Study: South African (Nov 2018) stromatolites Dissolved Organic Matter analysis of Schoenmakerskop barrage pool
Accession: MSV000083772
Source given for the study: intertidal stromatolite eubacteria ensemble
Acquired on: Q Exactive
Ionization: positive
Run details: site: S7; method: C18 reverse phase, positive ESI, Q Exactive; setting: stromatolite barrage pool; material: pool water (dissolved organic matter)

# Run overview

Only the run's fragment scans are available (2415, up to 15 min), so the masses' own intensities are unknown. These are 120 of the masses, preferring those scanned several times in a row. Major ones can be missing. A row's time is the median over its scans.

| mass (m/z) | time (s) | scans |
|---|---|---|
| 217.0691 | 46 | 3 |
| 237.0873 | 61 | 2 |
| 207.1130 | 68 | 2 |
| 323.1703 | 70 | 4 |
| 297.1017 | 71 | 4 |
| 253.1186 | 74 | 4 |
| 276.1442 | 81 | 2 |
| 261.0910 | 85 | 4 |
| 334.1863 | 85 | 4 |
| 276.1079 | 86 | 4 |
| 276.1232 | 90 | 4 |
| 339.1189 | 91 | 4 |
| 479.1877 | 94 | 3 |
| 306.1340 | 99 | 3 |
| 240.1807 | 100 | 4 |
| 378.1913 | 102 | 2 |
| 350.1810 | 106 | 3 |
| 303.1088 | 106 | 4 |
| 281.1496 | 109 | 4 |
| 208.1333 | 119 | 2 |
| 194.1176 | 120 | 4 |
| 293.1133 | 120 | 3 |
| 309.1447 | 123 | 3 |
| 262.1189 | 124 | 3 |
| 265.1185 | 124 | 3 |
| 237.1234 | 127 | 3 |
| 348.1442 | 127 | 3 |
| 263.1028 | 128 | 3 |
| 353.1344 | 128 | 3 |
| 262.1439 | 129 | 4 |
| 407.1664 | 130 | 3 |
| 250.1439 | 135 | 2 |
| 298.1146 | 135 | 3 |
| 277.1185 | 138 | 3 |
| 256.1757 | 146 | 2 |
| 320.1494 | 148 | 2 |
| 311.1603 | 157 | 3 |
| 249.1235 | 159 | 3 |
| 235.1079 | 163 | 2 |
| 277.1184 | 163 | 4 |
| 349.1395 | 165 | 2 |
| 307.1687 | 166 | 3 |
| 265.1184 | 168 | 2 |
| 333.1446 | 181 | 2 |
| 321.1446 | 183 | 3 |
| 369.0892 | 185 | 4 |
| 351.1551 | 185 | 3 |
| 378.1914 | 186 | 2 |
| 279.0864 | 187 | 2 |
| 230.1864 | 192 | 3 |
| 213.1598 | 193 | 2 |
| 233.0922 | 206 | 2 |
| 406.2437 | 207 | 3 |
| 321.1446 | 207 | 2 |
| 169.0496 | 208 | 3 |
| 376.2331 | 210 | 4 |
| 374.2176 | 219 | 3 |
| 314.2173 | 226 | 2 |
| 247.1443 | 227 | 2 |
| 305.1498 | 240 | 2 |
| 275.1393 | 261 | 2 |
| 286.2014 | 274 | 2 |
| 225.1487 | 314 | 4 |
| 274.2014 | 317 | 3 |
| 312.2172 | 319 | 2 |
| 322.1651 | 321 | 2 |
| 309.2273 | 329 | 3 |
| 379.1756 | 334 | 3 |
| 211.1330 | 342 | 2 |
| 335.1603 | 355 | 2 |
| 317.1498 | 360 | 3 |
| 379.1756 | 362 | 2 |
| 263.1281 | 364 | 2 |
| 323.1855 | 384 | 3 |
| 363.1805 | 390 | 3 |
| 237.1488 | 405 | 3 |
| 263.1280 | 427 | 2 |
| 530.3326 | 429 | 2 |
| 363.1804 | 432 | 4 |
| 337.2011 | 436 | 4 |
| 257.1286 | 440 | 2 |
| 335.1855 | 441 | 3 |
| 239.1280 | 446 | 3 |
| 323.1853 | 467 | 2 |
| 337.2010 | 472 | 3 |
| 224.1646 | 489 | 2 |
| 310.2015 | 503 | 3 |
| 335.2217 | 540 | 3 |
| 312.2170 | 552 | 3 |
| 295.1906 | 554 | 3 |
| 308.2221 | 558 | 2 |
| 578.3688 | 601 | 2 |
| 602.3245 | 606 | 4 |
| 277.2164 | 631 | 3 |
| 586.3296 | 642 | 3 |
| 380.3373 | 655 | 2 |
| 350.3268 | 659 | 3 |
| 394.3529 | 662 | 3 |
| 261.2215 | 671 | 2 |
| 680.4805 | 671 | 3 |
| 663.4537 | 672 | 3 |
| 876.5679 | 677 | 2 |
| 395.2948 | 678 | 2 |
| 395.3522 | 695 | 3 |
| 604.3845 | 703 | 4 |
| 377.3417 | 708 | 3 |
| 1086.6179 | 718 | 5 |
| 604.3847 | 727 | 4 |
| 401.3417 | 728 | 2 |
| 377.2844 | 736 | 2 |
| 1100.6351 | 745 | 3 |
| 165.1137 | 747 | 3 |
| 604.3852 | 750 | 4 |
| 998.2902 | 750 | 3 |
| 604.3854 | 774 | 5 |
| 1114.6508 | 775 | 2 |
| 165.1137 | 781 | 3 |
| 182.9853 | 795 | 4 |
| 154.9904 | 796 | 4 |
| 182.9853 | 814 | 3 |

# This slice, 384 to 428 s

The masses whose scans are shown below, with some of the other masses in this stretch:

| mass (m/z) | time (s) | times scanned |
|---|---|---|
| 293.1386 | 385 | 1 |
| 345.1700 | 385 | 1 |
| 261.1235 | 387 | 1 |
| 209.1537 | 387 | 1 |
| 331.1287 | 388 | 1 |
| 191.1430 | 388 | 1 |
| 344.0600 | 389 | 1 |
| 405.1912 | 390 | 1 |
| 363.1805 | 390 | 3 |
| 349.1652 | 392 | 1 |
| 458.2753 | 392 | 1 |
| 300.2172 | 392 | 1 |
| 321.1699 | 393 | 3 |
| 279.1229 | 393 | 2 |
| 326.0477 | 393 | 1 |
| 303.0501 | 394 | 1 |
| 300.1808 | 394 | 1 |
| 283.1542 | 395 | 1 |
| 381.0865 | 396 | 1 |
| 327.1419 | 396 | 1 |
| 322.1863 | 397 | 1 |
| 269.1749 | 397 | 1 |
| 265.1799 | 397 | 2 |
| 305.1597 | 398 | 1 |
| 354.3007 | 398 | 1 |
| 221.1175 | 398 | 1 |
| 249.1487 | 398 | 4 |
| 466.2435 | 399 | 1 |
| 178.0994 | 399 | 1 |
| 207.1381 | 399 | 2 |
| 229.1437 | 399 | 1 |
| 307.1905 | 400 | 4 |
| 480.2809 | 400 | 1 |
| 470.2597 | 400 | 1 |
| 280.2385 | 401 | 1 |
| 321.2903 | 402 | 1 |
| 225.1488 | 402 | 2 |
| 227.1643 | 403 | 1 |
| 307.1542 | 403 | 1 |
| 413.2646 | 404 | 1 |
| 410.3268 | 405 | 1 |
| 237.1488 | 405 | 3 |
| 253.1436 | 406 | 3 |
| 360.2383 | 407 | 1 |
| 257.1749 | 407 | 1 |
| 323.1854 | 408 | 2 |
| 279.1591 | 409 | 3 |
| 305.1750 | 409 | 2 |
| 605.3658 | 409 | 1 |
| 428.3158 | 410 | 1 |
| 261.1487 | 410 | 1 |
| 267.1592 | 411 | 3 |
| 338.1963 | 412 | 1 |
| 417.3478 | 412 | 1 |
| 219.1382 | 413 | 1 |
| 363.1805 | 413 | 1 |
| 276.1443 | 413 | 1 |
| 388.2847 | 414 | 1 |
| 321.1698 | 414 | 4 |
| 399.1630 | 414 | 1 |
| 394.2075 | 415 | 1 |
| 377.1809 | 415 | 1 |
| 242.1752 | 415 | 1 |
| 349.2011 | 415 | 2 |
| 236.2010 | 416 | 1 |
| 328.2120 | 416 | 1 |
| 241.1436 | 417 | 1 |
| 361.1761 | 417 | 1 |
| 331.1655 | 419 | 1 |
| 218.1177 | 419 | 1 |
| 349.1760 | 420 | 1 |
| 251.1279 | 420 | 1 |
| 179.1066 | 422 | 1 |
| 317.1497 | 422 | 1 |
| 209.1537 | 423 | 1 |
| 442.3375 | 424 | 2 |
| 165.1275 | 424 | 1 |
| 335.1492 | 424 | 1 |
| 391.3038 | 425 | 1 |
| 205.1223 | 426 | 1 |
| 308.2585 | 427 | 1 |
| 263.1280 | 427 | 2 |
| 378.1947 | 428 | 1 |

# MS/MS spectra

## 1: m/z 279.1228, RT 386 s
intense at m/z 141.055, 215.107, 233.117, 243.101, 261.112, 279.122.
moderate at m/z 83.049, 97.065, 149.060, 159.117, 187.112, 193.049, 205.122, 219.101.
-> Fragment formulas: 261.112 C15H17O4+, 233.117 C14H17O3+, 215.107 C14H15O2+. Level 3: related to the [M+H]+ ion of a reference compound, CC(C(=O)O)=C1CCC2(C)CCC(=O)C(C)C2C1=O, with +O -H2 (+13.9793 Da). That gives C15H18O5 ([M+H]+). The formula is firmer than the structure.

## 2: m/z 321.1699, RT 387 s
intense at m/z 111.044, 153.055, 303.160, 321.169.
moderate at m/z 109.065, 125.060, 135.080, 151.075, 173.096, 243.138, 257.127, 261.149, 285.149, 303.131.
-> Fragments: 303.160 C18H23O4+, 261.149 C16H21O3+, 153.055 C8H9O3+, 125.060 C7H9O2+, 111.044 C6H7O2+, 109.065 C7H9O+. Composition C18H25O5+; not identified further.

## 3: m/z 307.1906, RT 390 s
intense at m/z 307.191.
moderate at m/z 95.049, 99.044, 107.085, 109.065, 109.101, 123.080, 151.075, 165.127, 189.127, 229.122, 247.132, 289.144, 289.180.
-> Assigned product ions: 289.180 C18H25O3+, 165.127 C11H17O+, 151.075 C9H11O2+, 109.101 C8H13+, 107.085 C8H11+, 95.049 C6H7O+. Composition C18H27O4+; not identified further.

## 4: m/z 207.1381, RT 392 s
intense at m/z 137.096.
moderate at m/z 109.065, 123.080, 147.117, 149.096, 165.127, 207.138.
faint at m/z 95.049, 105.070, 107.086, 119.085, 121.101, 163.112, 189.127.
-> Assigned ions: 189.127 C13H17O+, 165.127 C11H17O+, 149.096 C10H13O+, 147.117 C11H15+, 137.096 C9H13O+, 109.065 C7H9O+. Composition C13H19O2+; not identified further.

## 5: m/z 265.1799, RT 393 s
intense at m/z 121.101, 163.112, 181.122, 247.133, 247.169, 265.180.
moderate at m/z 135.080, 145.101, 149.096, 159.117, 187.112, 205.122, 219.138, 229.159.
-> Assigned ions: 247.169 C16H23O2+, 229.159 C16H21O+, 181.122 C11H17O2+, 163.112 C11H15O+. Composition C16H25O3+; not identified further.

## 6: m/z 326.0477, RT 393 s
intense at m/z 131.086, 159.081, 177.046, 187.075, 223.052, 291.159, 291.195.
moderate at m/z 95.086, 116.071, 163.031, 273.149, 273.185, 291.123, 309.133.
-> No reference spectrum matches. No formula scored well. Small ions: 116.071 C5H10NO2+, 95.086 C7H11+.

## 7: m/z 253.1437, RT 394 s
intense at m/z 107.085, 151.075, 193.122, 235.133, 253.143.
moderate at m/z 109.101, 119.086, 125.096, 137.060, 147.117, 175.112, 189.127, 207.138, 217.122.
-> Fragments: 235.133 C14H19O3+, 193.122 C12H17O2+, 151.075 C9H11O2+, 107.085 C8H11+. Likely formula C14H20O4 ([M+H]+, ion C14H21O4+).

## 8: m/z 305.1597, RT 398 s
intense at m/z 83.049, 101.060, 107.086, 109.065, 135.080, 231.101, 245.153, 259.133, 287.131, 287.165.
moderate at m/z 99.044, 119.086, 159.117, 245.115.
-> Likely formula C14H24O7 ([M+H]+, ion C14H25O7+). A better scan would help confirm this.

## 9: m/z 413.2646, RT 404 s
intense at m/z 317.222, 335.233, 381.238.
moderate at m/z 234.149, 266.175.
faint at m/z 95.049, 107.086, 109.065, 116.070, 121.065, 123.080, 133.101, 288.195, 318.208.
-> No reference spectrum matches. Ranked ion formulas (unconfirmed): C21H37N2O6+, score 0.62. Top candidate: [M+H]+ of C21H36N2O6. Under C21H37N2O6+: fragments: 381.238 C20H33N2O5+, 335.233 C19H31N2O3+, 317.222 C19H29N2O2+, 266.175 C15H24NO3+, 234.149 C14H20NO2+, 109.065 C7H9O+. Mass differences fit CH4O to 381.238.

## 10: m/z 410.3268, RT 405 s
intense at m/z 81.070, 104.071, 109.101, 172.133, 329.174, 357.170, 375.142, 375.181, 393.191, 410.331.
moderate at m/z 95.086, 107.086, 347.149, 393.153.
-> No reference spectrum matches. No formula scored well. Small ions: 172.133 C9H18NO2+, 109.101 C8H13+, 104.071 C4H10NO2+, 95.086 C7H11+, 81.070 C6H9+.

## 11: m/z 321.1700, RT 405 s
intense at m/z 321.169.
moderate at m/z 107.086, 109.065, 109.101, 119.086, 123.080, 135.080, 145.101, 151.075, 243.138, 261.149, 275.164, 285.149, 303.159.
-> Fragment formulas: 303.159 C18H23O4+, 285.149 C18H21O3+, 109.101 C8H13+, 107.086 C8H11+. Composition C18H25O5+; not identified further.

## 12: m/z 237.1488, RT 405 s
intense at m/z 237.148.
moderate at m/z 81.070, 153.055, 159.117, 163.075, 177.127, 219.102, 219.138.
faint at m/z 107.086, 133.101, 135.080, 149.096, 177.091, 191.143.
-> Assigned ions: 219.138 C14H19O2+, 159.117 C12H15+, 81.070 C6H9+. Likely formula C14H20O3 ([M+H]+, ion C14H21O3+).

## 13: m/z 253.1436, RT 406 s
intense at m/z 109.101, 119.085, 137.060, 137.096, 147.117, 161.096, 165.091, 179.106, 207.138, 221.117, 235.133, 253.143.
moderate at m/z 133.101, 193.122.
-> Fragment formulas: 235.133 C14H19O3+, 221.117 C13H17O3+, 207.138 C13H19O2+, 165.091 C10H13O2+, 161.096 C11H13O+, 137.060 C8H9O2+. Likely formula C14H20O4 ([M+H]+, ion C14H21O4+).

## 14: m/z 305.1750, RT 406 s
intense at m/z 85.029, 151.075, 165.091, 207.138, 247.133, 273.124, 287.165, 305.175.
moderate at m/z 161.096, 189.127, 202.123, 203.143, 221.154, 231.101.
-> Peaks explained: 207.138 C13H19O2+, 151.075 C9H11O2+. Composition C18H25O4+; not identified further.

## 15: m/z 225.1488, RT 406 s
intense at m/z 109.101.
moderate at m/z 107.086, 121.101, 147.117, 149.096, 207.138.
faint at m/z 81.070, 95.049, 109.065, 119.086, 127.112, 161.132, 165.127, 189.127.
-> Fragment formulas: 207.138 C13H19O2+, 147.117 C11H15+, 109.101 C8H13+, 107.086 C8H11+. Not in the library, but it fragments like 7-methylidene-10-oxo-4-propan-2-ylundec-5-enoic acid (C=C(C=CC(CCC(=O)O)C(C)C)CCC(C)=O) offset by -28.0313 = -C2H4. Ion C13H21O3+, neutral C13H20O3. The formula is firmer than the structure.

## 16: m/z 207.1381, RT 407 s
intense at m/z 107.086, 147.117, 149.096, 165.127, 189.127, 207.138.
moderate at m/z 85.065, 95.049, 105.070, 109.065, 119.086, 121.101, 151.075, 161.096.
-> Assigned product ions: 189.127 C13H17O+, 165.127 C11H17O+, 149.096 C10H13O+, 147.117 C11H15+, 119.086 C9H11+, 107.086 C8H11+. Composition C13H19O2+; not identified further.

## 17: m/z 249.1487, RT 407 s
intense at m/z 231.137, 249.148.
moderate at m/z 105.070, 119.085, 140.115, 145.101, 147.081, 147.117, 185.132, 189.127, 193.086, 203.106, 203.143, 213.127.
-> Assigned product ions: 231.137 C15H19O2+, 203.143 C14H19O+, 189.127 C13H17O+. Composition C15H21O3+; not identified further. Class: Prenol lipids.

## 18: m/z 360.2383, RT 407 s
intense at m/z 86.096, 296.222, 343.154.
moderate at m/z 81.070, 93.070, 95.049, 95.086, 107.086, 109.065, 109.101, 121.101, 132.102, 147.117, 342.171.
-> Assigned ions: 296.222 C17H30NO3+, 107.086 C8H11+, 86.096 C5H12N+, 81.070 C6H9+. Best ion formula, uncertain: C18H34NO6+.

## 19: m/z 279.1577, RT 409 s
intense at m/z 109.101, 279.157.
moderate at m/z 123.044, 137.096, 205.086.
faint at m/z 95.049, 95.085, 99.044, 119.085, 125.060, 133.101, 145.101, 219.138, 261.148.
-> Best ion formula, uncertain: C14H24NaO4+. This ion alone may not settle the call.

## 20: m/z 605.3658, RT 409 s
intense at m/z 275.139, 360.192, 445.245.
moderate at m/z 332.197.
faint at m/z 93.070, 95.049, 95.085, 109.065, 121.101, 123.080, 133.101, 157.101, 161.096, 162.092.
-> Fragments: 445.245 C23H33N4O5+, 360.192 C19H26N3O4+. Best ion formula, uncertain: C30H49N6O7+.

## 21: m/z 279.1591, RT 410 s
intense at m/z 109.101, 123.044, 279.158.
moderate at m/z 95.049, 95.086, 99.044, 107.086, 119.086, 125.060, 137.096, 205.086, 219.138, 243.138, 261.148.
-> Assigned ions: 205.086 C12H13O3+, 123.044 C7H7O2+, 109.101 C8H13+. Composition C16H23O4+; not identified further.

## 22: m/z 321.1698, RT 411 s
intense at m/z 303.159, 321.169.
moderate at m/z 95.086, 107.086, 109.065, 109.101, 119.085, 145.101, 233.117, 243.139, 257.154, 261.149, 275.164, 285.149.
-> Fragments: 303.159 C18H23O4+, 285.149 C18H21O3+. Composition C18H25O5+; not identified further.

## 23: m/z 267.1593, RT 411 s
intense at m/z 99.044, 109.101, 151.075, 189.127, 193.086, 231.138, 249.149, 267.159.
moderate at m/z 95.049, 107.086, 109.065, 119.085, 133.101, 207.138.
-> Peaks explained: 249.149 C15H21O3+, 189.127 C13H17O+, 151.075 C9H11O2+, 99.044 C5H7O2+. Composition C15H23O4+; not identified further.

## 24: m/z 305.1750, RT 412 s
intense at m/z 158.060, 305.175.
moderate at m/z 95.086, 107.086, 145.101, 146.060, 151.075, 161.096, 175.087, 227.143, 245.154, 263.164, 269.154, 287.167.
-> Composition C18H25O4+; not identified further. A better scan would help confirm this.

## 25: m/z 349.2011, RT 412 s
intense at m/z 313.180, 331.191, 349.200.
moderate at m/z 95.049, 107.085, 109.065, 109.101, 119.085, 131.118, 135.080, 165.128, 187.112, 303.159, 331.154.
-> Fragment formulas: 331.191 C20H27O4+, 313.180 C20H25O3+, 187.112 C13H15O+, 119.085 C9H11+, 109.065 C7H9O+, 95.049 C6H7O+. Likely formula C20H28O5 ([M+H]+, ion C20H29O5+).

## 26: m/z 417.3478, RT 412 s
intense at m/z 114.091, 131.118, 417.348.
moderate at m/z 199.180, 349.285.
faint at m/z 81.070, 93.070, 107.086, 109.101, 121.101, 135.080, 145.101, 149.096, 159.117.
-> Assigned product ions: 349.285 C21H37N2O2+, 199.180 C11H23N2O+, 149.096 C10H13O+, 131.118 C6H15N2O+, 114.091 C6H12NO+, 107.086 C8H11+. Best ion formula, uncertain: C26H45N2O2+.

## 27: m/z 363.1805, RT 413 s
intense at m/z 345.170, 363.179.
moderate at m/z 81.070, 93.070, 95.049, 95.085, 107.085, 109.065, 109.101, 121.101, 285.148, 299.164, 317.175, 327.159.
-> Assigned ions: 345.170 C20H25O5+, 327.159 C20H23O4+, 299.164 C19H23O3+, 107.085 C8H11+, 95.085 C7H11+, 81.070 C6H9+. Likely formula C20H26O6 ([M+H]+, ion C20H27O6+).

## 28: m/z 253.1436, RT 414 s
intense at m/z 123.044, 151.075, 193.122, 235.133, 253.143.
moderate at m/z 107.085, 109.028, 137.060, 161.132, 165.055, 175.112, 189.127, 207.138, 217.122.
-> Fragment formulas: 235.133 C14H19O3+, 193.122 C12H17O2+, 151.075 C9H11O2+, 123.044 C7H7O2+. Likely formula C14H20O4 ([M+H]+, ion C14H21O4+).

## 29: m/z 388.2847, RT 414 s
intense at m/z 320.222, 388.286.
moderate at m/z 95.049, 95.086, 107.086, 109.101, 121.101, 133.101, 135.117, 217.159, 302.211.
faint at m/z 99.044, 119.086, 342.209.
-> Best ion formula, uncertain: C24H38NO3+. This spectrum alone may not be enough to confirm it.

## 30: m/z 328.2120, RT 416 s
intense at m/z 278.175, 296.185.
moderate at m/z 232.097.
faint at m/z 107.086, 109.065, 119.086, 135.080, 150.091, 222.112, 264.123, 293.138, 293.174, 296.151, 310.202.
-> Assigned product ions: 310.202 C17H28NO4+, 296.185 C16H26NO4+, 278.175 C16H24NO3+, 119.086 C9H11+, 109.065 C7H9O+. Best ion formula, uncertain: C17H30NO5+.

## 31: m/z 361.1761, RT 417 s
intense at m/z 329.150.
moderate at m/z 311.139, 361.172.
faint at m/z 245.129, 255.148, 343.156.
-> Assigned product ions: 329.150 C18H21N2O4+, 311.139 C18H19N2O3+. Likely formula C19H24N2O5 ([M+H]+, ion C19H25N2O5+).

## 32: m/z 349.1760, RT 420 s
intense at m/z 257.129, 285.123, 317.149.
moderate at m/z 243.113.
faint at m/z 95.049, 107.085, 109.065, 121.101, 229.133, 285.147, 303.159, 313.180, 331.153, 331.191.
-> Fragments: 285.123 C16H17N2O3+, 257.129 C15H17N2O2+. Likely formula C18H24N2O5 ([M+H]+, ion C18H25N2O5+).

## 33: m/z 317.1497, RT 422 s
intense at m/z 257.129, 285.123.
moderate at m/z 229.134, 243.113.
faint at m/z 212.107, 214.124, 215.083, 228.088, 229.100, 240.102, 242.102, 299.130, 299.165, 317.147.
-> Fragment formulas: 285.123 C16H17N2O3+, 257.129 C15H17N2O2+, 243.113 C14H15N2O2+, 229.134 C14H17N2O+. Likely formula C17H20N2O4 ([M+H]+, ion C17H21N2O4+).

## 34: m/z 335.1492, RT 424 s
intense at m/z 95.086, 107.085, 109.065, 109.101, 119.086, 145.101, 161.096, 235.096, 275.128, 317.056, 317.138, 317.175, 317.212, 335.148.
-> Fragments: 235.096 C13H15O4+, 95.086 C7H11+. Best ion formula, uncertain: C18H23O6+.

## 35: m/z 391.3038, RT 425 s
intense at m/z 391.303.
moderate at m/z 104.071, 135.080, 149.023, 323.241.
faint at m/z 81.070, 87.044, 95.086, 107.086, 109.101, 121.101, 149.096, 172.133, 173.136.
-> Composition C24H40NO3+; not identified further. The selected precursor is its M+1 isotope peak.

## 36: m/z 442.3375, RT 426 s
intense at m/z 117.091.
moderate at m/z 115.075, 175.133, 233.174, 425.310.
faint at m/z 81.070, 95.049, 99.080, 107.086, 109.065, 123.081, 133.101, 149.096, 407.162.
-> Assigned ions: 233.174 C12H25O4+, 175.133 C9H19O3+, 117.091 C6H13O2+. Tentatively PPG (7), CC(O)COC(C)COC(C)COC(C)COC(C)COC(C)COC(C)CO (C21H44O8, [M+NH4]+). Class: Organooxygen compounds.
Structure candidates for C21H44O8 [M+NH4]+, most likely first: PPG (7), CC(O)COC(C)COC(C)COC(C)COC(C)COC(C)COC(C)CO, p=69%; CC(O)COCC(C)OCC(C)OCC(C)OCC(C)OCC(C)OCC(C)O, p=4%; none of these, p=27%

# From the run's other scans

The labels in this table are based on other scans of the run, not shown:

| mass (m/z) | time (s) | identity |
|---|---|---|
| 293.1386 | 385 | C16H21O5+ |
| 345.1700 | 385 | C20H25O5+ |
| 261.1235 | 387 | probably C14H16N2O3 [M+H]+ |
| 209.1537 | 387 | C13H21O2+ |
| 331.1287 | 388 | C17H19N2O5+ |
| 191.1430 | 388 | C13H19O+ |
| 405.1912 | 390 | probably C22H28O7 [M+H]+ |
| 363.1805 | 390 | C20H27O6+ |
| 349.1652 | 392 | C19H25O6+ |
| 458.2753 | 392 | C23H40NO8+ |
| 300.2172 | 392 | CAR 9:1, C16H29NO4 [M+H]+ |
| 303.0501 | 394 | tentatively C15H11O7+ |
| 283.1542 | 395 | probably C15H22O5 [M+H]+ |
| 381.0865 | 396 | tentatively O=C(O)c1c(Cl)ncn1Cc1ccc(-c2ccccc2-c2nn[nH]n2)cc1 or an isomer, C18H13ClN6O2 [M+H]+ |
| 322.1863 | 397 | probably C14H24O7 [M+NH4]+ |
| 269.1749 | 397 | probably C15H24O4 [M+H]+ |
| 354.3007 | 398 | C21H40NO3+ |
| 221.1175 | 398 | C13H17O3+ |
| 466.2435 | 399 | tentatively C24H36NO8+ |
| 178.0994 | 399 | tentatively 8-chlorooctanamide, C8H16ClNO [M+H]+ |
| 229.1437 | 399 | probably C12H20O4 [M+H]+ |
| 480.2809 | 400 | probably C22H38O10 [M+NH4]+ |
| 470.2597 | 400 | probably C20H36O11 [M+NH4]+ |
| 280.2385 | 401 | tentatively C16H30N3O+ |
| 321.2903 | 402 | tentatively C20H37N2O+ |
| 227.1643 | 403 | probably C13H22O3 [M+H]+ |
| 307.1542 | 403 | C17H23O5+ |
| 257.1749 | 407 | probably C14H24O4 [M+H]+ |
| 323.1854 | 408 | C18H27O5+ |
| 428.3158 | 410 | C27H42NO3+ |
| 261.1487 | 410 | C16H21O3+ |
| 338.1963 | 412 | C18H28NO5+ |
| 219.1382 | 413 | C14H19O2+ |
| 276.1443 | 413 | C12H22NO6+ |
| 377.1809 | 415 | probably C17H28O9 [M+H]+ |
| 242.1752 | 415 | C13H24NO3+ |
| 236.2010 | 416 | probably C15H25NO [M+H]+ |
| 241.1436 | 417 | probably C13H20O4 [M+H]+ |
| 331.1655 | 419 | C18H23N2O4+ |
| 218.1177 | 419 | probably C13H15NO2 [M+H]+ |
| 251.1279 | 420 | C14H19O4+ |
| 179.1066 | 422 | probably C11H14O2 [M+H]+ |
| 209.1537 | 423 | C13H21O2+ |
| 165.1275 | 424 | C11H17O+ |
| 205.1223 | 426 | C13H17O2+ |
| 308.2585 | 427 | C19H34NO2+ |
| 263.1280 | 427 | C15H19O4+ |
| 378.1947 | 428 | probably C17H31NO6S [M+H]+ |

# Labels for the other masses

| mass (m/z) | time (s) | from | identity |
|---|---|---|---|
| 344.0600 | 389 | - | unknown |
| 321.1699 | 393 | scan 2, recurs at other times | C18H25O5+ (perhaps background, or a peak's tail) |
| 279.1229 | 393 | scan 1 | probably C15H18O5 [M+H]+ |
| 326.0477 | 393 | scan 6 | unknown |
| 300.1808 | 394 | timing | probably [M+NH4]+ of the molecule that gives 283.1542 (C15H22O5) |
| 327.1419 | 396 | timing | probably [M+Na]+ of the molecule that gives 305.1597 (C14H24O7) |
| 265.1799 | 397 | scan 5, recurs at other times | C16H25O3+ (perhaps background, or a peak's tail) |
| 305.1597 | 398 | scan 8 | probably C14H24O7 [M+H]+ |
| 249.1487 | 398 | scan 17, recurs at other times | C15H21O3+ (perhaps background, or a peak's tail) |
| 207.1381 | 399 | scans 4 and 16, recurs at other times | C13H19O2+ (perhaps background, or a peak's tail) |
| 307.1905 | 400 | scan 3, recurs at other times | C18H27O4+ (perhaps background, or a peak's tail) |
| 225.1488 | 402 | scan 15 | C13H21O3+ |
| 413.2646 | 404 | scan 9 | unknown |
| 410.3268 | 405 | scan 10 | unknown |
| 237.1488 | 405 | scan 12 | probably C14H20O3 [M+H]+ |
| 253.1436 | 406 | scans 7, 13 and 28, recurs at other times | probably C14H20O4 [M+H]+ (perhaps background, or a peak's tail) |
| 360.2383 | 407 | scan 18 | tentatively C18H34NO6+ |
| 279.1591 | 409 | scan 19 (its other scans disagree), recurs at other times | tentatively C14H24NaO4+ (perhaps background, or a peak's tail) |
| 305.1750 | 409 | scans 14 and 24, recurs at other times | C18H25O4+ (perhaps background, or a peak's tail) |
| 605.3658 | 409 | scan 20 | tentatively C30H49N6O7+ |
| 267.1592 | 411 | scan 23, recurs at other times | C15H23O4+ (perhaps background, or a peak's tail) |
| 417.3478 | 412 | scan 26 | tentatively C26H45N2O2+ |
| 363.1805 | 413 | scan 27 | probably C20H26O6 [M+H]+ |
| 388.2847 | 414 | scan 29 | tentatively C24H38NO3+ |
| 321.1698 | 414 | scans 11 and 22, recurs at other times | C18H25O5+ (perhaps background, or a peak's tail) |
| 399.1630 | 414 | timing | probably [M+Na]+ of the molecule that gives 377.1809 (C17H28O9) |
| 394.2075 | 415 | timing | probably [M+NH4]+ of the molecule that gives 377.1809 (C17H28O9) |
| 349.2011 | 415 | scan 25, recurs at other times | probably C20H28O5 [M+H]+ (perhaps background, or a peak's tail) |
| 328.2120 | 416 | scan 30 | tentatively C17H30NO5+ |
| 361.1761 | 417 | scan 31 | probably C19H24N2O5 [M+H]+ |
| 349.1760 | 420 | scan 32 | probably C18H24N2O5 [M+H]+ |
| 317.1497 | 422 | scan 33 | probably C17H20N2O4 [M+H]+ |
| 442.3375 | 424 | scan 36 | tentatively PPG (7), C21H44O8 [M+NH4]+, usually a lab contaminant |
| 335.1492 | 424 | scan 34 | tentatively C18H23O6+ |
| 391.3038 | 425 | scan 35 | perhaps an isotope peak of C24H40NO3+ |

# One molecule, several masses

- At 395 s, 2 masses probably come from one molecule, C15H22O5: 283.1542 [M+H]+ and 300.1808 [M+NH4]+.
- At 398 s, 2 masses probably come from one molecule, C14H24O7: 305.1597 [M+H]+ and 327.1419 [M+Na]+.
- At 415 s, 3 masses probably come from one molecule, C17H28O9: 377.1809 [M+H]+, 399.1630 [M+Na]+ and 394.2075 [M+NH4]+.